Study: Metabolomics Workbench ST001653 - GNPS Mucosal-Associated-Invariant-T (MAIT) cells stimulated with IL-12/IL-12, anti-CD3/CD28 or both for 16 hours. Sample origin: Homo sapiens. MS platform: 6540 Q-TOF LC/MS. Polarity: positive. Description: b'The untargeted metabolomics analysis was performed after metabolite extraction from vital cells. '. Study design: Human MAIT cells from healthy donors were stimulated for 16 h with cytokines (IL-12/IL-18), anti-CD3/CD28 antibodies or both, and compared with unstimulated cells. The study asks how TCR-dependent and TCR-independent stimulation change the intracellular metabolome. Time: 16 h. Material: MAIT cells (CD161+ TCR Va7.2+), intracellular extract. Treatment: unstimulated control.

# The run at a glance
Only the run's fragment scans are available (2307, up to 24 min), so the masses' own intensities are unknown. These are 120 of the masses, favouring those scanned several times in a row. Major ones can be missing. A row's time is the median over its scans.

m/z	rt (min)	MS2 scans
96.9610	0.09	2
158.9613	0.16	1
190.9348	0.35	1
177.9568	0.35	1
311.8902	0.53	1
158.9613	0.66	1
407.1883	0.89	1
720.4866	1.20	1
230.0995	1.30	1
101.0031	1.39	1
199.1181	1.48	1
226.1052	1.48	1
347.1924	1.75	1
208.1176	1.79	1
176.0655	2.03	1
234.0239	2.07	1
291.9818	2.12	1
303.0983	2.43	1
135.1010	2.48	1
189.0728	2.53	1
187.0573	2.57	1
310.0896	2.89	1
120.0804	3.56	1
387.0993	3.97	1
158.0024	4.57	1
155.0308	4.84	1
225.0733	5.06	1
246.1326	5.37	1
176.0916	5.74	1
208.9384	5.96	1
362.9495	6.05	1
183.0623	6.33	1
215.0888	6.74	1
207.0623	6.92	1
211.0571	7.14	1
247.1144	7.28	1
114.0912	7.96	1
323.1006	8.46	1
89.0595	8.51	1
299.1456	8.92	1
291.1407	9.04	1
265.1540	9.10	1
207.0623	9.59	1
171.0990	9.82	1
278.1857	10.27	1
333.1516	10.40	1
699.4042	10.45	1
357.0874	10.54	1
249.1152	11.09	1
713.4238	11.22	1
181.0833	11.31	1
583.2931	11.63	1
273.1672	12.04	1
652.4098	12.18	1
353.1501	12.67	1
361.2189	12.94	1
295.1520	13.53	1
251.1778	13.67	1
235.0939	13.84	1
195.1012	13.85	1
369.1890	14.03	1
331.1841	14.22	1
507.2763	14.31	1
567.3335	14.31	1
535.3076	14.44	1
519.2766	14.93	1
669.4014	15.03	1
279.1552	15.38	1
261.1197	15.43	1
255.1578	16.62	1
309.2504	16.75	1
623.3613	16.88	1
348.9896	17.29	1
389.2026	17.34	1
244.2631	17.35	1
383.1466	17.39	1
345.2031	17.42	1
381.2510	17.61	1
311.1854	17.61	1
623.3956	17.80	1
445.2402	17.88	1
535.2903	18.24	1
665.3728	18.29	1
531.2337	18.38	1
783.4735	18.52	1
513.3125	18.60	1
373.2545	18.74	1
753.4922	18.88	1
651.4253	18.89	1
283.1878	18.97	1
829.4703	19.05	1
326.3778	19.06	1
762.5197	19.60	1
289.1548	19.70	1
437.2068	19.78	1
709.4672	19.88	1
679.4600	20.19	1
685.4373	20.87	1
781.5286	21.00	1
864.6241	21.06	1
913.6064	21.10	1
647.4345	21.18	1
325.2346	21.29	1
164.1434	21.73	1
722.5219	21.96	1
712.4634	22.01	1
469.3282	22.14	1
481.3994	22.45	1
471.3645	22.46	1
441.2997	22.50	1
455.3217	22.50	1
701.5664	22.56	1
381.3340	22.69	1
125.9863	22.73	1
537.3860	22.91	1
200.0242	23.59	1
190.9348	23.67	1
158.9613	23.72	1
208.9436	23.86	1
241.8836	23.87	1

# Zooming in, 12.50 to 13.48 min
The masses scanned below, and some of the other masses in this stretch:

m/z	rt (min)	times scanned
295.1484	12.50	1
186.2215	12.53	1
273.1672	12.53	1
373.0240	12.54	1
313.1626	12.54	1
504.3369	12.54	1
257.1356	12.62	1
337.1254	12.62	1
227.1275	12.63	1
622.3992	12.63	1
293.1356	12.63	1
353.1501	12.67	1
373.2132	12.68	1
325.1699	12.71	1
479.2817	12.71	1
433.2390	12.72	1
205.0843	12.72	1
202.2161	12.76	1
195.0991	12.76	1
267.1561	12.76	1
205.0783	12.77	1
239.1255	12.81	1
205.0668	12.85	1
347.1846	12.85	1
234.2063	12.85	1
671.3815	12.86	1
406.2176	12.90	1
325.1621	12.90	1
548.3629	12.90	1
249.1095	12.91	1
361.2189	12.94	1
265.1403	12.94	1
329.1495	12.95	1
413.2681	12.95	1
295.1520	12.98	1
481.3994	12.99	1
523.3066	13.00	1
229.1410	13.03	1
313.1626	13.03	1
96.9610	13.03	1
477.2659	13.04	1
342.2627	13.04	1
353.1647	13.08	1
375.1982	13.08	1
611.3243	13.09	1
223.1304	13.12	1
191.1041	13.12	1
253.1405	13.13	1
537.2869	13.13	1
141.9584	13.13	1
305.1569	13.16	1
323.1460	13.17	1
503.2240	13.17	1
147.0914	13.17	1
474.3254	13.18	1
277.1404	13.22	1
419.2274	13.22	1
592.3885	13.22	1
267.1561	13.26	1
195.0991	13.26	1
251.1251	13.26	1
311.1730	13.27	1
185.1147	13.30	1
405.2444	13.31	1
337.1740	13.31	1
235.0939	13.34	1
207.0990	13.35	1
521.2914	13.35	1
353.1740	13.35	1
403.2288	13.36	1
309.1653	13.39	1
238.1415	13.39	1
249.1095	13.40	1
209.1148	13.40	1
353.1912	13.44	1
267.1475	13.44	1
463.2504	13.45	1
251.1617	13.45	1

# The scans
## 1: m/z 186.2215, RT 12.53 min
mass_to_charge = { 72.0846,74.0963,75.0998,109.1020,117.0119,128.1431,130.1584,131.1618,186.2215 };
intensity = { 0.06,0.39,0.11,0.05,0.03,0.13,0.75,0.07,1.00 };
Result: Ion formula probably C12H28N+. The call may need more than this one scan. Estimated probability 0.73.
Fragment ions:
- 74.0963 C4H12N+
- 128.1431 C8H18N+ (loss of C4H10)
- 130.1584 C8H20N+ (loss of C4H8)
- 186.2215 C12H28N+ (precursor)

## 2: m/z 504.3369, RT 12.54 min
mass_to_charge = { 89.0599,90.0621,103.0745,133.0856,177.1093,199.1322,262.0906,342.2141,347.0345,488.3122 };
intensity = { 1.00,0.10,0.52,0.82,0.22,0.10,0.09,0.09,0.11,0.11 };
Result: Ion formula probably C22H50NO11+. The call may need more than this one scan. Estimated probability 0.63.
Fragment ions:
- 89.0599 C4H9O2+
- 103.0745 C5H11O2+
- 133.0856 C6H13O3+
- 199.1322 C11H19O3+
- 262.0906 C10H16NO7+

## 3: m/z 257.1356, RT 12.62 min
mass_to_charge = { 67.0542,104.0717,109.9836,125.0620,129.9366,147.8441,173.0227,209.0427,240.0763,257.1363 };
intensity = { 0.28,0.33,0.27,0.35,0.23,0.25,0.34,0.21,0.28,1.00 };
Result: Low-mass fragments fit 67.0542 C5H7+.

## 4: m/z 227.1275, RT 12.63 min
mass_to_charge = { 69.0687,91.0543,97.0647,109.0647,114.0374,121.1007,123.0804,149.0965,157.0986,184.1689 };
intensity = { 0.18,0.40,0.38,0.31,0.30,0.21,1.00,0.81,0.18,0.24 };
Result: The ion is C12H19O4+. Estimated probability 0.99.
Fragment ions:
- 91.0543 C7H7+
- 97.0647 C6H9O+
- 109.0647 C7H9O+
- 121.1007 C9H13+
- 123.0804 C8H11O+
- 149.0965 C10H13O+ (loss of C2H6O3)

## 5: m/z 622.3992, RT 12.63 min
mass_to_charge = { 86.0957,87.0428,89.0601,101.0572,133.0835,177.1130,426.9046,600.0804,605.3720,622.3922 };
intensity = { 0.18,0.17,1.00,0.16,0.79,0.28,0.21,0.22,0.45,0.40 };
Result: Precursor loses NH3 to 605.3720. Low-mass fragments fit 89.0601 C4H9O2+, 86.0957 C5H12N+. Possible markers: 89.0601 (polyethylene glycol unit), 86.0957 (leucine or isoleucine immonium).

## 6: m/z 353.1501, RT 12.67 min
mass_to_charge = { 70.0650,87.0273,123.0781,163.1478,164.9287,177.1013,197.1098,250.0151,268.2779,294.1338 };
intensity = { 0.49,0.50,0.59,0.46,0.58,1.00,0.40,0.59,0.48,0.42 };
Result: Low-mass fragments fit 163.1478 C12H19+, 70.0650 C4H8N+. Possible markers: 70.0650 (proline immonium).

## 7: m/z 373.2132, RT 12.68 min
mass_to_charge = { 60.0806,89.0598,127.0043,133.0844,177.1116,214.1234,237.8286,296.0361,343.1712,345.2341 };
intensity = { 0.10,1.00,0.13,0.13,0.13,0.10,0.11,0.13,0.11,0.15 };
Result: Low-mass fragments fit 89.0598 C4H9O2+, 60.0806 C3H10N+. Possible markers: 89.0598 (polyethylene glycol unit).

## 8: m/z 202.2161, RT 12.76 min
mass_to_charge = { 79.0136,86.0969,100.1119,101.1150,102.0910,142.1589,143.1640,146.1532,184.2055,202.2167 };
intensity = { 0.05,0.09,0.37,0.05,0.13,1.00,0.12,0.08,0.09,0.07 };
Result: Likely formula C12H27NO ([M+H]+, ion C12H28NO+). Estimated probability 0.92. Class: Organonitrogen compounds.
Ranked candidates for C12H27NO [M+H]+:
- 4-(dibutylamino)butan-2-ol, CCCCN(CCCC)CCC(C)O (in silico): 0.11
- not listed: 0.89
Fragment ions:
- 86.0969 C5H12N+
- 100.1119 C6H14N+
- 102.0910 C5H12NO+
- 142.1589 C9H20N+ (loss of C3H8O)
- 146.1532 C8H20NO+ (loss of C4H8)
- 184.2055 C12H26N+ (loss of H2O)
- 202.2167 C12H28NO+ (precursor)

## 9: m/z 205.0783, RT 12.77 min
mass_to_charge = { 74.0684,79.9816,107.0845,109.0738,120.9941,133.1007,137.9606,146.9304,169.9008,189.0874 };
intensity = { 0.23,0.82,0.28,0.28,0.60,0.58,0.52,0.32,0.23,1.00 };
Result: Unassigned.

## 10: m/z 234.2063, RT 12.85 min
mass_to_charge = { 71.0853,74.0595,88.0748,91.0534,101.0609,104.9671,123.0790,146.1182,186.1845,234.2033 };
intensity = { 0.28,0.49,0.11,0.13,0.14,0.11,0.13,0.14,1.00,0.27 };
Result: Likely formula C12H27NO3 ([M+H]+, ion C12H28NO3+). Estimated probability 0.90.
Fragment ions:
- 71.0853 C5H11+
- 74.0595 C3H8NO+
- 88.0748 C4H10NO+
- 91.0534 C7H7+
- 146.1182 C7H16NO2+ (loss of C5H12O)
- 186.1845 C11H24NO+ (loss of CH4O2)
- 234.2033 C12H28NO3+ (precursor)

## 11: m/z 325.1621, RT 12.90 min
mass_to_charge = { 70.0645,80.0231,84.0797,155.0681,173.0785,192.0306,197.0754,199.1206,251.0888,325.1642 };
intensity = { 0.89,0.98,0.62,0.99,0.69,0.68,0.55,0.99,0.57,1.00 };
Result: Low-mass fragments fit 84.0797 C5H10N+, 70.0645 C4H8N+. Possible markers: 84.0797 (lysine or pipecolate immonium), 70.0645 (proline immonium).

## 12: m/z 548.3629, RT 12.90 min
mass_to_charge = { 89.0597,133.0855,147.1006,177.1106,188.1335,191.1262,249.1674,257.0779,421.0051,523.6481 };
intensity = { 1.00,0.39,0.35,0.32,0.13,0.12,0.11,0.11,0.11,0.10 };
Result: Ion formula probably C24H54NO12+. Estimated probability 0.60.
Fragment ions:
- 89.0597 C4H9O2+
- 133.0855 C6H13O3+
- 147.1006 C7H15O3+

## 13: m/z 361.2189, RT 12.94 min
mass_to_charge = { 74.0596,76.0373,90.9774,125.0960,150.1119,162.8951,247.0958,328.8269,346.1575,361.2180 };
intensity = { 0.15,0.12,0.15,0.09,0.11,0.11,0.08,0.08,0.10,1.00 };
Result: Low-mass fragments fit 150.1119 C6H16NO3+, 125.0960 C8H13O+, 74.0596 C3H8NO+.

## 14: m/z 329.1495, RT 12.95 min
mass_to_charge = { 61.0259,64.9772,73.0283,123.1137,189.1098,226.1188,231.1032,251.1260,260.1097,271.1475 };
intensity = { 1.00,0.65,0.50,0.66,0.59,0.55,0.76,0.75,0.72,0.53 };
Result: Low-mass fragments fit 73.0283 C3H5O2+.

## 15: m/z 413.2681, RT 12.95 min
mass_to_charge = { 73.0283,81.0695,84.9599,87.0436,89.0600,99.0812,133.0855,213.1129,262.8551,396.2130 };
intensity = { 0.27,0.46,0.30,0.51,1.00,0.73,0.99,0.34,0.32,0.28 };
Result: Low-mass fragments fit 99.0812 C6H11O+, 89.0600 C4H9O2+, 87.0436 C4H7O2+, 81.0695 C6H9+, 73.0283 C3H5O2+. Possible markers: 89.0600 (polyethylene glycol unit).

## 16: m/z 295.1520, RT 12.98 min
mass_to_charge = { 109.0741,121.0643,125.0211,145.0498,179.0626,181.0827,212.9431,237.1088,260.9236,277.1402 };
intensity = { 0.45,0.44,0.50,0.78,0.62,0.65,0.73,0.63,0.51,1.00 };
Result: Precursor loses H2O to 277.1402.

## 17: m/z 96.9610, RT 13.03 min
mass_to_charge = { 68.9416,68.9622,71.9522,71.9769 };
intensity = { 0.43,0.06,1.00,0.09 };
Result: Reads as inorganic or metal-containing ion. Estimated probability 0.65.

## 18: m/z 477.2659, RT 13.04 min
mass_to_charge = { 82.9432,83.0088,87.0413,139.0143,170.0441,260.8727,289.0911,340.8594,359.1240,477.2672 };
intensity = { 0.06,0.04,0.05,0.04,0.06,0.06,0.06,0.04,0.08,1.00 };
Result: No confident match or formula.

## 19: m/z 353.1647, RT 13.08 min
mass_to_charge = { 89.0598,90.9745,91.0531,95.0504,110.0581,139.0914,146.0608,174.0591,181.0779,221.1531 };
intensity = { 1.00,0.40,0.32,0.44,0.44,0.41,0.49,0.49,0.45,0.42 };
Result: Low-mass fragments fit 91.0531 C7H7+, 89.0598 C4H9O2+. Possible markers: 91.0531 (benzyl or tropylium), 89.0598 (polyethylene glycol unit).

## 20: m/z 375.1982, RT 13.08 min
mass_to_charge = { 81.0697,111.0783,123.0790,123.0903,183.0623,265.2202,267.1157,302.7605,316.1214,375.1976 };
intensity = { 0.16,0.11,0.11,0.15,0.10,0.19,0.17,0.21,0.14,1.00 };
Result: Low-mass fragments fit 81.0697 C6H9+.

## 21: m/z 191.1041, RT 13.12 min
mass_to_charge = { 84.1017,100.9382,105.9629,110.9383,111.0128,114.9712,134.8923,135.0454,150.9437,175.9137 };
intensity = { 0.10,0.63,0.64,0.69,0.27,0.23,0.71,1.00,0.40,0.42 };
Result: Ion formula probably C10H16NaO2+. A better scan would help confirm this. Some main peaks are unassigned, so the spectrum may be mixed.

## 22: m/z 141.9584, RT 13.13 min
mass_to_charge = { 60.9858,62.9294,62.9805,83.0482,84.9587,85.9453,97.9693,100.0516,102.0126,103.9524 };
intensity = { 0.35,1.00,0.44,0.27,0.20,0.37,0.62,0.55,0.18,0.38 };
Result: Reads as inorganic or metal-containing ion. Estimated probability 0.65.

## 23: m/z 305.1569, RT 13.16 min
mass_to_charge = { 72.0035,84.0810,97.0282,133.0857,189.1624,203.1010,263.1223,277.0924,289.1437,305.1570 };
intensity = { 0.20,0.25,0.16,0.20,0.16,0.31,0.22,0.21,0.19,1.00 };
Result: Low-mass fragments fit 84.0810 C5H10N+. Possible markers: 84.0810 (lysine or pipecolate immonium).

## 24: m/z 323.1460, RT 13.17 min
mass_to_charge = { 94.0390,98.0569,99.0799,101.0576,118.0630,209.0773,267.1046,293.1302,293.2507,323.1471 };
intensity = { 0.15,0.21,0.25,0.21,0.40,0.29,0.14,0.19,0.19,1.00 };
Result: Ion formula probably C15H24NaO6+. The call may need more than this one scan.

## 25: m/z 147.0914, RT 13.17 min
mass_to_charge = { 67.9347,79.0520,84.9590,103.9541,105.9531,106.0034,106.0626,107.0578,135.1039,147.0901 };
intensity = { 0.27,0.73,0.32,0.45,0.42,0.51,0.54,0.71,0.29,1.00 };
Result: Ion formula probably C9H11N2+. A better scan would help confirm this. Some main peaks are unassigned, so the spectrum may be mixed.

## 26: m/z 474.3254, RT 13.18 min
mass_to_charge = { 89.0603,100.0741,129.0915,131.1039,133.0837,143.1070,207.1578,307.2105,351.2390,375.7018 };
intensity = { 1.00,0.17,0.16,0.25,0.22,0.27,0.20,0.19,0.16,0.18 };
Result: Low-mass fragments fit 143.1070 C8H15O2+, 129.0915 C7H13O2+, 89.0603 C4H9O2+. Possible markers: 89.0603 (polyethylene glycol unit).

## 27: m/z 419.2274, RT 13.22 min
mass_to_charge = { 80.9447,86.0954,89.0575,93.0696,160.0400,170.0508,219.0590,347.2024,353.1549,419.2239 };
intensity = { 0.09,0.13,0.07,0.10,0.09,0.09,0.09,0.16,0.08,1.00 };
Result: Low-mass fragments fit 93.0696 C7H9+, 86.0954 C5H12N+. Possible markers: 86.0954 (leucine or isoleucine immonium).

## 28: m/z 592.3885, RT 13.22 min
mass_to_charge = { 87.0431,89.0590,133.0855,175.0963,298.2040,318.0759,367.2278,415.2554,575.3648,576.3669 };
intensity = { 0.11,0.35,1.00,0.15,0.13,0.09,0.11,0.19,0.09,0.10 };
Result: Likely formula C26H54O13 ([M+NH4]+, ion C26H58NO13+). Estimated probability 0.75.
Ranked candidates for C26H54O13 [M+NH4]+:
- OCCOCCOCCOCCOCCOCCCCOCCOCCOCCOCCOCCOCCO: 0.44
- not listed: 0.56
Fragment ions:
- 87.0431 C4H7O2+
- 89.0590 C4H9O2+
- 133.0855 C6H13O3+
- 175.0963 C8H15O4+
- 575.3648 C26H55O13+ (loss of NH3)

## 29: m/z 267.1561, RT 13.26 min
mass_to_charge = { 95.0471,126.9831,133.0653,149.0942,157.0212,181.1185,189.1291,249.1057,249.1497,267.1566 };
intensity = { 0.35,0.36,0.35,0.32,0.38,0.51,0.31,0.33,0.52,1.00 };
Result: Unknown.

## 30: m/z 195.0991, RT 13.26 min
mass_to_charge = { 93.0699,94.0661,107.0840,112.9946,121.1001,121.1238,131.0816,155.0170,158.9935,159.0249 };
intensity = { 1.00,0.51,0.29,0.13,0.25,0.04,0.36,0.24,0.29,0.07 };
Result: [M+Na]+ of C9H16O3, probably FA 9:1+1O, O=CCCCCCCCC(=O)O.

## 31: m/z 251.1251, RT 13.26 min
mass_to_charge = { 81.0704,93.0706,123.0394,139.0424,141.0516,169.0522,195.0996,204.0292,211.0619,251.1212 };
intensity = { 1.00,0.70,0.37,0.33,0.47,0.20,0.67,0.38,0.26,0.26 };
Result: Ion formula probably C12H20NaO4+. Estimated probability 0.73.
Fragment ions:
- 81.0704 C6H9+
- 93.0706 C7H9+
- 141.0516 C5H10NaO3+
- 195.0996 C9H16NaO3+ (loss of C3H4O)

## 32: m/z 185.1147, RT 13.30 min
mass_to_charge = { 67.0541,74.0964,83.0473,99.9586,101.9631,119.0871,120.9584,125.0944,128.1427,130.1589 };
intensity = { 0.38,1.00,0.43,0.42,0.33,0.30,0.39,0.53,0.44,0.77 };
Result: Precursor loses C2H4O2 to 125.0944. Low-mass fragments fit 74.0964 C4H12N+.

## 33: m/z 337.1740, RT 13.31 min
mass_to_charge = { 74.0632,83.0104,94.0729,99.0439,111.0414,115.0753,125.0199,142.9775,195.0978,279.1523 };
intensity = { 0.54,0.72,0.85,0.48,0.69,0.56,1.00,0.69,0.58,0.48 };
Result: Low-mass fragments fit 115.0753 C6H11O2+.

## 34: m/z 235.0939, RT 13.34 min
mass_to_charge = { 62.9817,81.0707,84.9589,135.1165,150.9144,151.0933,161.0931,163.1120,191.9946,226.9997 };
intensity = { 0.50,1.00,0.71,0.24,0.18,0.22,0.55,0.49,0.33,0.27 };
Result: Precursor loses C2H2O3 to 161.0931. Low-mass fragments fit 163.1120 C11H15O+, 135.1165 C10H15+.

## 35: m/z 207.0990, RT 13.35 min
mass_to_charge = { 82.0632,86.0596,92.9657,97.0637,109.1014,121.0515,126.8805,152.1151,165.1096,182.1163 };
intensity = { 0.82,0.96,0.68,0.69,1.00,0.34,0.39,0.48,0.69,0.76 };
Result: Low-mass fragments fit 109.1014 C8H13+, 86.0596 C4H8NO+.

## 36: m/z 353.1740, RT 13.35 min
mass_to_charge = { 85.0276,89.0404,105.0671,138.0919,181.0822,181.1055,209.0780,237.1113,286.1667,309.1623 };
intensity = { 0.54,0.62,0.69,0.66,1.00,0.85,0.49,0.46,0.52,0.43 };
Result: Low-mass fragments fit 138.0919 C8H12NO+, 85.0276 C4H5O2+.

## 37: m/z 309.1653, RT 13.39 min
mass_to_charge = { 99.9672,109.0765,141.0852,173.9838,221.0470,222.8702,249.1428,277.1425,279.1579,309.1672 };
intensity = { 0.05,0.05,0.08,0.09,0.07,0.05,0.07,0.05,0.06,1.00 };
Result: Precursor loses C2H4O2 to 249.1428. Low-mass fragments fit 109.0765 C6H9N2+.

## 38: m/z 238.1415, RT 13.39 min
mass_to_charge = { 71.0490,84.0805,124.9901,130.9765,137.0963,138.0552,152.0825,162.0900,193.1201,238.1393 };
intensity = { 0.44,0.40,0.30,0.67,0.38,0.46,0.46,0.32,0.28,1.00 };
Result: Precursor loses CH3NO to 193.1201. Low-mass fragments fit 84.0805 C5H10N+. Possible markers: 84.0805 (lysine or pipecolate immonium).

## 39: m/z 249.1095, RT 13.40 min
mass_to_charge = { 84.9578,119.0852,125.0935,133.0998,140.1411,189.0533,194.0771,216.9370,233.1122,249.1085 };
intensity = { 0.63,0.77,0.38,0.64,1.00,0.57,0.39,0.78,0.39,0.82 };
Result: Ion formula probably C12H18NaO4+. A better scan would help confirm this. Some main peaks are unassigned, so the spectrum may be mixed.

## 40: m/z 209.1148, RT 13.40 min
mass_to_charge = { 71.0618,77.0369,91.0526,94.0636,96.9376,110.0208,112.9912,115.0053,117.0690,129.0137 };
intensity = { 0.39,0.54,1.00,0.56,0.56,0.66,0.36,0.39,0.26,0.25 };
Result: Ion formula probably C10H18NaO3+. A better scan would help confirm this. Some main peaks are unassigned, so the spectrum may be mixed.

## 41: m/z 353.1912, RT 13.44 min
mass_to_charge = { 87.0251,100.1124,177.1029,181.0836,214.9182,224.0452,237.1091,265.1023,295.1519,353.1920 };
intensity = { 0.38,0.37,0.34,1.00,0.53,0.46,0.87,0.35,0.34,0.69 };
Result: Low-mass fragments fit 100.1124 C6H14N+.

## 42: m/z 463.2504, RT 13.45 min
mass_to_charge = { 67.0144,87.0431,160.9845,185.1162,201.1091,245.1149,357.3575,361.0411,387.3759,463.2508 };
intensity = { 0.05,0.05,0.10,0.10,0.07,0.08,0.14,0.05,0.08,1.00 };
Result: Low-mass fragments fit 87.0431 C4H7O2+.

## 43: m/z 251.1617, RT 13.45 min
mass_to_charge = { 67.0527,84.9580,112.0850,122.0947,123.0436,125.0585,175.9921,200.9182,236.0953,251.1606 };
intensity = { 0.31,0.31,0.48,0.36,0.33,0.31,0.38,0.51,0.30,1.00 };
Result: Ion formula probably C13H24NaO3+. A better scan would help confirm this.

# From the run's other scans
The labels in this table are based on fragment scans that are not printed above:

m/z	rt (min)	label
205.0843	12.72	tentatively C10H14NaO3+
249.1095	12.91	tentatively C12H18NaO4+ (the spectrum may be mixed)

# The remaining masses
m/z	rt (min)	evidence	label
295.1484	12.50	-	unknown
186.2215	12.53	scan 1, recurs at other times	tentatively C12H28N+ (perhaps background, or a peak's tail)
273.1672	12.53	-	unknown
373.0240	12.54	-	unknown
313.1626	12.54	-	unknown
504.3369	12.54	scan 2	tentatively C22H50NO11+
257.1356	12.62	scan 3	unknown
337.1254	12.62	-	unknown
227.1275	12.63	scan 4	C12H19O4+
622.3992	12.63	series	likely a PEG-type polymer or detergent, in a series 44.026 Da apart in neutral mass
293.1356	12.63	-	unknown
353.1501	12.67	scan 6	unknown
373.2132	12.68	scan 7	unknown
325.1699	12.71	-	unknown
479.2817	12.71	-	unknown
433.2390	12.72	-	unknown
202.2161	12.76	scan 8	probably C12H27NO [M+H]+
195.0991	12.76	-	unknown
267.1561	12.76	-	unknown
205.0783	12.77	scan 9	unknown
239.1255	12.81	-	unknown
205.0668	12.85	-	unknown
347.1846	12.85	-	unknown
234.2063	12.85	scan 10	probably C12H27NO3 [M+H]+
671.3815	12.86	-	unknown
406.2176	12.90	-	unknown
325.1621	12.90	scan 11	unknown
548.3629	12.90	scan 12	tentatively C24H54NO12+
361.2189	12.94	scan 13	unknown
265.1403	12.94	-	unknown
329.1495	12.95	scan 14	unknown
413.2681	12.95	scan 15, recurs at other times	unknown (perhaps background, or a peak's tail)
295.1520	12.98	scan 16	unknown
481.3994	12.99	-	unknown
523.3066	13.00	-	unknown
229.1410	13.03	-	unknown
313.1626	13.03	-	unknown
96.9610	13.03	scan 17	probably an inorganic or metal-containing ion
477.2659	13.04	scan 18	unknown
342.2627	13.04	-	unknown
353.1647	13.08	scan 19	unknown
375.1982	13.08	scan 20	unknown
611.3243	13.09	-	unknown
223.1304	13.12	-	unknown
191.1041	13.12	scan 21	tentatively C10H16NaO2+ (the spectrum may be mixed)
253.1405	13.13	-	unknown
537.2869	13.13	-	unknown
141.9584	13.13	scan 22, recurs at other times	probably an inorganic or metal-containing ion (perhaps background, or a peak's tail)
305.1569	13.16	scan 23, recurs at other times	unknown (perhaps background, or a peak's tail)
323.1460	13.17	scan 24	tentatively C15H24NaO6+
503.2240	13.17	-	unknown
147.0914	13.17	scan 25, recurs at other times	tentatively C9H11N2+ (the spectrum may be mixed) (perhaps background, or a peak's tail)
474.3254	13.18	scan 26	unknown
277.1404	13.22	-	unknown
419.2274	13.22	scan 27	unknown
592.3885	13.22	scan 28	probably C26H54O13 [M+NH4]+
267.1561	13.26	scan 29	unknown
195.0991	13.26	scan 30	likely FA 9:1+1O, C9H16O3 [M+Na]+
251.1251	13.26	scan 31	tentatively C12H20NaO4+
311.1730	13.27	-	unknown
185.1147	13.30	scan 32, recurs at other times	unknown (perhaps background, or a peak's tail)
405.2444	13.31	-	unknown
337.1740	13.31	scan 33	unknown
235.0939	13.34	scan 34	unknown
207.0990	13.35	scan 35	unknown
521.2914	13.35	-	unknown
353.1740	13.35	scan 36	unknown
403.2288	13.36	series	likely a PEG-type polymer or detergent, in a series 44.026 Da apart in neutral mass
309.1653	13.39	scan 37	unknown
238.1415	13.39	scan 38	unknown
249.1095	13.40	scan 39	tentatively C12H18NaO4+ (the spectrum may be mixed)
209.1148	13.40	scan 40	tentatively C10H18NaO3+ (the spectrum may be mixed)
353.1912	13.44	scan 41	unknown
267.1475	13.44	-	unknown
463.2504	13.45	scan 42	unknown
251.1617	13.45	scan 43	tentatively C13H24NaO3+